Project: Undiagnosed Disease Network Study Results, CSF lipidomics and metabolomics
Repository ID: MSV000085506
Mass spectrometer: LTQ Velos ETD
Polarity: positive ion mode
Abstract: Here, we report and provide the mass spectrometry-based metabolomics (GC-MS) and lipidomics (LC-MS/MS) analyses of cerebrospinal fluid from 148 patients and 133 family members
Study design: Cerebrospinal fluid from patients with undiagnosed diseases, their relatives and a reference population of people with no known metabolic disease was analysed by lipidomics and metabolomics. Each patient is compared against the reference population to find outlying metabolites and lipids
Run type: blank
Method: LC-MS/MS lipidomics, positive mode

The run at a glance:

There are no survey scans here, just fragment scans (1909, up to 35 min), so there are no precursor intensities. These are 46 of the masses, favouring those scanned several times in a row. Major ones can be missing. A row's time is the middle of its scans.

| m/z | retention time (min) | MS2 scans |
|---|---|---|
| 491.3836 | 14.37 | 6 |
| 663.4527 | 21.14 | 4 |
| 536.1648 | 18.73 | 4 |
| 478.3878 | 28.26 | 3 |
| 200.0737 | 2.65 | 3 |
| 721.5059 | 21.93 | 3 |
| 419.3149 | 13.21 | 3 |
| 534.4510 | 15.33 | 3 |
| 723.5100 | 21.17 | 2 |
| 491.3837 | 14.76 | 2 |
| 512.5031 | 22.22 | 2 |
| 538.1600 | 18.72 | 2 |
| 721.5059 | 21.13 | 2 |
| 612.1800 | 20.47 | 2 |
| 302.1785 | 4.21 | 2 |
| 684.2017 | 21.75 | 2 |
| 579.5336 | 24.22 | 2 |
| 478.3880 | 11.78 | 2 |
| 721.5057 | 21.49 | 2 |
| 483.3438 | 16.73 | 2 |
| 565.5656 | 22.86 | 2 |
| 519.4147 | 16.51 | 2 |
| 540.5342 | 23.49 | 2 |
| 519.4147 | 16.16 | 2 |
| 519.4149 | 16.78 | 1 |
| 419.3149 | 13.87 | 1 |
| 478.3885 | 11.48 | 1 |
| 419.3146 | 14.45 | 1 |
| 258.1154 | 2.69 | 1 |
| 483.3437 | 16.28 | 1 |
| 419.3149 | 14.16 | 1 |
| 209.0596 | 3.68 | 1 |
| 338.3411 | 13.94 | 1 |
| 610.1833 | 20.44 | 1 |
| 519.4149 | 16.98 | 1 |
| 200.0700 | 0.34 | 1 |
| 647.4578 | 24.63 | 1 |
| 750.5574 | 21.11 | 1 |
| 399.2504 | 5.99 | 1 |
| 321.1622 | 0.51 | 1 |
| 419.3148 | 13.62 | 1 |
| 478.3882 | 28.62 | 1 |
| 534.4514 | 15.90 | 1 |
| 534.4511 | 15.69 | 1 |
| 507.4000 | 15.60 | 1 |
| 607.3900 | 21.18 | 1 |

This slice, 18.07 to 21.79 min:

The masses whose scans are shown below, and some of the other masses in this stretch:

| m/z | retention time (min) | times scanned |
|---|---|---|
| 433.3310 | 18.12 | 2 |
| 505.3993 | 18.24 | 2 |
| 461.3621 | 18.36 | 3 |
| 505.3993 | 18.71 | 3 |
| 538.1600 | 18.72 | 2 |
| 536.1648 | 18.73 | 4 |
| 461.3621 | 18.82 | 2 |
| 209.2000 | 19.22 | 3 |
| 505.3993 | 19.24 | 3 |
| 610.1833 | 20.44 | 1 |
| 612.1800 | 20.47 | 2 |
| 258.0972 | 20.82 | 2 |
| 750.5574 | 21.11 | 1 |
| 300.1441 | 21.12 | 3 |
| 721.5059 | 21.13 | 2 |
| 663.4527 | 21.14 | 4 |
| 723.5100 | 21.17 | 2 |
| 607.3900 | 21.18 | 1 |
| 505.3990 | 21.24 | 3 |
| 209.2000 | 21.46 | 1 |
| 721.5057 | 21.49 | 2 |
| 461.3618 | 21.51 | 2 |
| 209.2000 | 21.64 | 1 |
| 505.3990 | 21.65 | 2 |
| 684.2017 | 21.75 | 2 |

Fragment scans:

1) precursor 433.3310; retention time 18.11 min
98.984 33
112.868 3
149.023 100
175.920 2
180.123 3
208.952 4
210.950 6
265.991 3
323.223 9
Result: Tentative composition C27H45O4+. (p = 0.58).
Peak assignments: 149.023 = C8H5O3+; 323.223 = C19H31O4+
Ranked candidates for C27H44O4 [M+H]+: 2-O-decyl 1-O-nonyl benzene-1,2-dicarboxylate, CCCCCCCCCCOC(=O)c1ccccc1C(=O)OCCCCCCCCC: 0.16; none of these: 0.84

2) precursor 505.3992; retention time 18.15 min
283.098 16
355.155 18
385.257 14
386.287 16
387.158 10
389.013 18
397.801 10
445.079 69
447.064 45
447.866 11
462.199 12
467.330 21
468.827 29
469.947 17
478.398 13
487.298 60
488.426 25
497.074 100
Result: Tentative composition C30H53N2O4+. A better scan would help confirm this. Some main peaks are unassigned, so the spectrum may be mixed.

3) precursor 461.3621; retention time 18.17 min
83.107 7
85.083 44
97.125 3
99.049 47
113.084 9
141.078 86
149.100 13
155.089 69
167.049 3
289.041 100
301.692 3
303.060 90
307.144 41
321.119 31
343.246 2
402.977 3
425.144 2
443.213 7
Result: Composition C29H49O4+; not identified further. A better scan would help confirm this. Some main peaks are unassigned, so the spectrum may be mixed.

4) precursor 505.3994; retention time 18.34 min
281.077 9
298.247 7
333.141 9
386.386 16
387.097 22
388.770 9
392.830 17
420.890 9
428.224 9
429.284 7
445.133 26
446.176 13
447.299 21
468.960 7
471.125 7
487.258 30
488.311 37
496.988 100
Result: Tentative composition C30H53N2O4+. A better scan would help confirm this. Some main peaks are unassigned, so the spectrum may be mixed.

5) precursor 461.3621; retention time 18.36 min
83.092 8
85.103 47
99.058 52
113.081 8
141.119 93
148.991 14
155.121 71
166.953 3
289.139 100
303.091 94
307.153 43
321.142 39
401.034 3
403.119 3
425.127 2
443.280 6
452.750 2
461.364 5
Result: Composition C29H49O4+; not identified further. A better scan would help confirm this. Some main peaks are unassigned, so the spectrum may be mixed.

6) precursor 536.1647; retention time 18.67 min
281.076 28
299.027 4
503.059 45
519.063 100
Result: Reads as siloxane background ion. A better scan would help confirm this. (p = 0.93)

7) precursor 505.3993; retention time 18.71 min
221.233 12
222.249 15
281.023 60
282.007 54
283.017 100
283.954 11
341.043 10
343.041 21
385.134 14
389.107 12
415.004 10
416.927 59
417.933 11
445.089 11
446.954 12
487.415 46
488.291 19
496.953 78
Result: Tentative composition C30H53N2O4+. A better scan would help confirm this. Some main peaks are unassigned, so the spectrum may be mixed.

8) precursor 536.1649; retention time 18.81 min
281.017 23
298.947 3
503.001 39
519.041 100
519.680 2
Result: Reads as siloxane background ion. A better scan would help confirm this. (p = 0.93)

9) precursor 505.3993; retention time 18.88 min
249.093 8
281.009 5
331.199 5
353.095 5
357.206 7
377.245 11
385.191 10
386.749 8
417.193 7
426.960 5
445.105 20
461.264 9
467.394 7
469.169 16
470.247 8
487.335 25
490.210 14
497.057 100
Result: Tentative composition C30H53N2O4+. A better scan would help confirm this. Some main peaks are unassigned, so the spectrum may be mixed.

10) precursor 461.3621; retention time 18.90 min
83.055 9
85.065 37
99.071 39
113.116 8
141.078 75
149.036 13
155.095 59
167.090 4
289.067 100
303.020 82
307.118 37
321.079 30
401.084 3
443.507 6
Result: Tentative composition C29H49O4+. A better scan would help confirm this. Some main peaks are unassigned, so the spectrum may be mixed.

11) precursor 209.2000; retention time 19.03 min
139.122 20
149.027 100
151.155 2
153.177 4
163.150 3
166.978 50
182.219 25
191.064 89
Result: Tentative composition C13H25N2+. A better scan would help confirm this. Some main peaks are unassigned, so the spectrum may be mixed.

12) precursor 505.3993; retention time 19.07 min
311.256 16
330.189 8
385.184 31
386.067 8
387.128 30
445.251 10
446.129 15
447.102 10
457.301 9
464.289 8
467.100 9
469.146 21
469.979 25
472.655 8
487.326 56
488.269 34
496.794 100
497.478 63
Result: Tentative composition C30H53N2O4+. A better scan would help confirm this. Some main peaks are unassigned, so the spectrum may be mixed.

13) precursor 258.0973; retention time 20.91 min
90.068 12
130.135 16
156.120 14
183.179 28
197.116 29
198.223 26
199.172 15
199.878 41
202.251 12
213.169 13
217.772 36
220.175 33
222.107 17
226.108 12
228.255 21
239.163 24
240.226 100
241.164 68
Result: No confident formula. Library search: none.

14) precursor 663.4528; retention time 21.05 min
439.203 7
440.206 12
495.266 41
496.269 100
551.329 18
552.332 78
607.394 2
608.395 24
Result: [M+H]+ of C42H63O4P, probably Tris(2,4-di-tert-butylphenyl)phosphate, CC(C)(C)c1ccc(OP(=O)(Oc2ccc(C(C)(C)C)cc2C(C)(C)C)Oc2ccc(C(C)(C)C)cc2C(C)(C)C)c(C(C)(C)C)c1.

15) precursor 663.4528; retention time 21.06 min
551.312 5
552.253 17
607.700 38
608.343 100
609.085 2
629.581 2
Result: Composition C42H64O4P+; not identified further. A better scan would help confirm this. Some main peaks are unassigned, so the spectrum may be mixed.

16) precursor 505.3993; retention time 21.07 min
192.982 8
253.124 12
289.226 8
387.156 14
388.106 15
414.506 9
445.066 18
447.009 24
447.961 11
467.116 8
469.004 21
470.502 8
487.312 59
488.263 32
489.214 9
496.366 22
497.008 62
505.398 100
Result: Tentative composition C30H53N2O4+. A better scan would help confirm this. Some main peaks are unassigned, so the spectrum may be mixed.

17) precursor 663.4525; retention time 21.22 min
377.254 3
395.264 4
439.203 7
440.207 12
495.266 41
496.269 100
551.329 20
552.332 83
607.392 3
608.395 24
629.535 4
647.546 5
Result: [M+H]+ of C42H63O4P, probably Tris(2,4-di-tert-butylphenyl)phosphate, CC(C)(C)c1ccc(OP(=O)(Oc2ccc(C(C)(C)C)cc2C(C)(C)C)Oc2ccc(C(C)(C)C)cc2C(C)(C)C)c(C(C)(C)C)c1.

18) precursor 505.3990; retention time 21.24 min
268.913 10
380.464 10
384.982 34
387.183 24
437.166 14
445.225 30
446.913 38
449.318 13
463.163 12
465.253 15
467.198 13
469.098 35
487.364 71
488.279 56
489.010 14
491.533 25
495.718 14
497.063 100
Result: Tentative composition C30H53N2O4+. A better scan would help confirm this. Some main peaks are unassigned, so the spectrum may be mixed.

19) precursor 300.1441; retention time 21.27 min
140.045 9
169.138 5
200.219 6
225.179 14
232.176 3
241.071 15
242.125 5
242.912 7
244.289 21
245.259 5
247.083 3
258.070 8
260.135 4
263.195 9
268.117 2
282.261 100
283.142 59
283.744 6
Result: Precursor loses C3H9N to 241.071. Low-mass fragments fit 140.045 C5H6N3O2+. No confident formula. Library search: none.

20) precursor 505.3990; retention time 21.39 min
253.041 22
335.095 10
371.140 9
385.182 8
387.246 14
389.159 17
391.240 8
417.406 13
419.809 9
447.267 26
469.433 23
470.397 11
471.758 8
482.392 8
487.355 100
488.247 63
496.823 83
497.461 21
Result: Tentative composition C30H53N2O4+. A better scan would help confirm this. Some main peaks are unassigned, so the spectrum may be mixed.

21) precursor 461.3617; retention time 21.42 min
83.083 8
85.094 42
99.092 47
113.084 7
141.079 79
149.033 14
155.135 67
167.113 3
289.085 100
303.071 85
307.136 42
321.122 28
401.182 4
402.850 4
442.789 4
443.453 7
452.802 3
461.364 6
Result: Composition C29H49O4+; not identified further. A better scan would help confirm this. Some main peaks are unassigned, so the spectrum may be mixed.

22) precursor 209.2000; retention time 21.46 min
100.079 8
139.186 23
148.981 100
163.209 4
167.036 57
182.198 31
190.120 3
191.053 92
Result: Tentative composition C13H25N2+. A better scan would help confirm this. Some main peaks are unassigned, so the spectrum may be mixed.

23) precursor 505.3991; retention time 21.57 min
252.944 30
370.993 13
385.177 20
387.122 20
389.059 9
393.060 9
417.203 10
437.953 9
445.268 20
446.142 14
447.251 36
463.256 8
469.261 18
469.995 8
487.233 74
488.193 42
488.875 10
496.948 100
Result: Tentative composition C30H53N2O4+. A better scan would help confirm this. Some main peaks are unassigned, so the spectrum may be mixed.

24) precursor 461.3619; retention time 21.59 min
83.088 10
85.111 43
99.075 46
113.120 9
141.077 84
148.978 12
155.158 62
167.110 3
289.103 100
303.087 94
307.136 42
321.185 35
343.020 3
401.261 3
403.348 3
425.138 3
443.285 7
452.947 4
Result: Tentative composition C29H49O4+. A better scan would help confirm this. Some main peaks are unassigned, so the spectrum may be mixed.

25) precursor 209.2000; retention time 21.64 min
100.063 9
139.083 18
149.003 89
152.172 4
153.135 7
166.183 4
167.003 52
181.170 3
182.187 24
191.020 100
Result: Tentative composition C13H25N2+. A better scan would help confirm this. Some main peaks are unassigned, so the spectrum may be mixed.

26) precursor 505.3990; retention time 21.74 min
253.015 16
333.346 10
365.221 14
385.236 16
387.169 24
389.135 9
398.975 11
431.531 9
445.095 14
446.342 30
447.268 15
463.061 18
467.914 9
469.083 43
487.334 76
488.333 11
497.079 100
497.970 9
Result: Tentative composition C30H53N2O4+. A better scan would help confirm this. Some main peaks are unassigned, so the spectrum may be mixed.

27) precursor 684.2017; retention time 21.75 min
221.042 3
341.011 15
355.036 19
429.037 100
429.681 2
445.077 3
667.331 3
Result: Reads as siloxane background ion. A better scan would help confirm this. (p = 0.93)

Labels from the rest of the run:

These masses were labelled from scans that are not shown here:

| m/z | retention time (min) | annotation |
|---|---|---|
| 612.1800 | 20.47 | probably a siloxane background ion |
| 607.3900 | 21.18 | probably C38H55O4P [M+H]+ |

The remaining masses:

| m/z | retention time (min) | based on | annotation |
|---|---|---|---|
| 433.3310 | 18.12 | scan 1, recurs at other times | tentatively C27H45O4+ (perhaps background, or a peak's tail) |
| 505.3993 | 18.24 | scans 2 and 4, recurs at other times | tentatively C30H53N2O4+ (the spectrum may be mixed) (perhaps background, or a peak's tail) |
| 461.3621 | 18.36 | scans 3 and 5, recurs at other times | probably C29H49O4+ (the spectrum may be mixed) (perhaps background, or a peak's tail) |
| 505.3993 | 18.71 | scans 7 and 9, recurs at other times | tentatively C30H53N2O4+ (the spectrum may be mixed) (perhaps background, or a peak's tail) |
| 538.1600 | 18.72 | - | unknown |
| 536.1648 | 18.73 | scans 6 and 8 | probably a siloxane background ion |
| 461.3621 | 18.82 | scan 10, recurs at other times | tentatively C29H49O4+ (the spectrum may be mixed) (perhaps background, or a peak's tail) |
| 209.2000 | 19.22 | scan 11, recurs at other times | tentatively C13H25N2+ (the spectrum may be mixed) (perhaps background, or a peak's tail) |
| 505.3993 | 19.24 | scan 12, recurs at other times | tentatively C30H53N2O4+ (the spectrum may be mixed) (perhaps background, or a peak's tail) |
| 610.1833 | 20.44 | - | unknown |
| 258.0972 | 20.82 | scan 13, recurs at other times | unknown (perhaps background, or a peak's tail) |
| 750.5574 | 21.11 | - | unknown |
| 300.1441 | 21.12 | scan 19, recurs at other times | unknown (perhaps background, or a peak's tail) |
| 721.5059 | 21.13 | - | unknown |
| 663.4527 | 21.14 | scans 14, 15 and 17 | likely Tris(2,4-di-tert-butylphenyl)phosphate, C42H63O4P [M+H]+, usually a lab contaminant |
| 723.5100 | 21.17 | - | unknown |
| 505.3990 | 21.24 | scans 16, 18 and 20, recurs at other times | tentatively C30H53N2O4+ (the spectrum may be mixed) (perhaps background, or a peak's tail) |
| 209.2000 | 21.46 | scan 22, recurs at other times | tentatively C13H25N2+ (the spectrum may be mixed) (perhaps background, or a peak's tail) |
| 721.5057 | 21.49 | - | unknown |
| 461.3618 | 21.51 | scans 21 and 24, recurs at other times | probably C29H49O4+ (the spectrum may be mixed) (perhaps background, or a peak's tail) |
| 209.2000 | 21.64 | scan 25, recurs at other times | tentatively C13H25N2+ (the spectrum may be mixed) (perhaps background, or a peak's tail) |
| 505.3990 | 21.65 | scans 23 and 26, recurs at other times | tentatively C30H53N2O4+ (the spectrum may be mixed) (perhaps background, or a peak's tail) |
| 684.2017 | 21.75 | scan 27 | probably a siloxane background ion |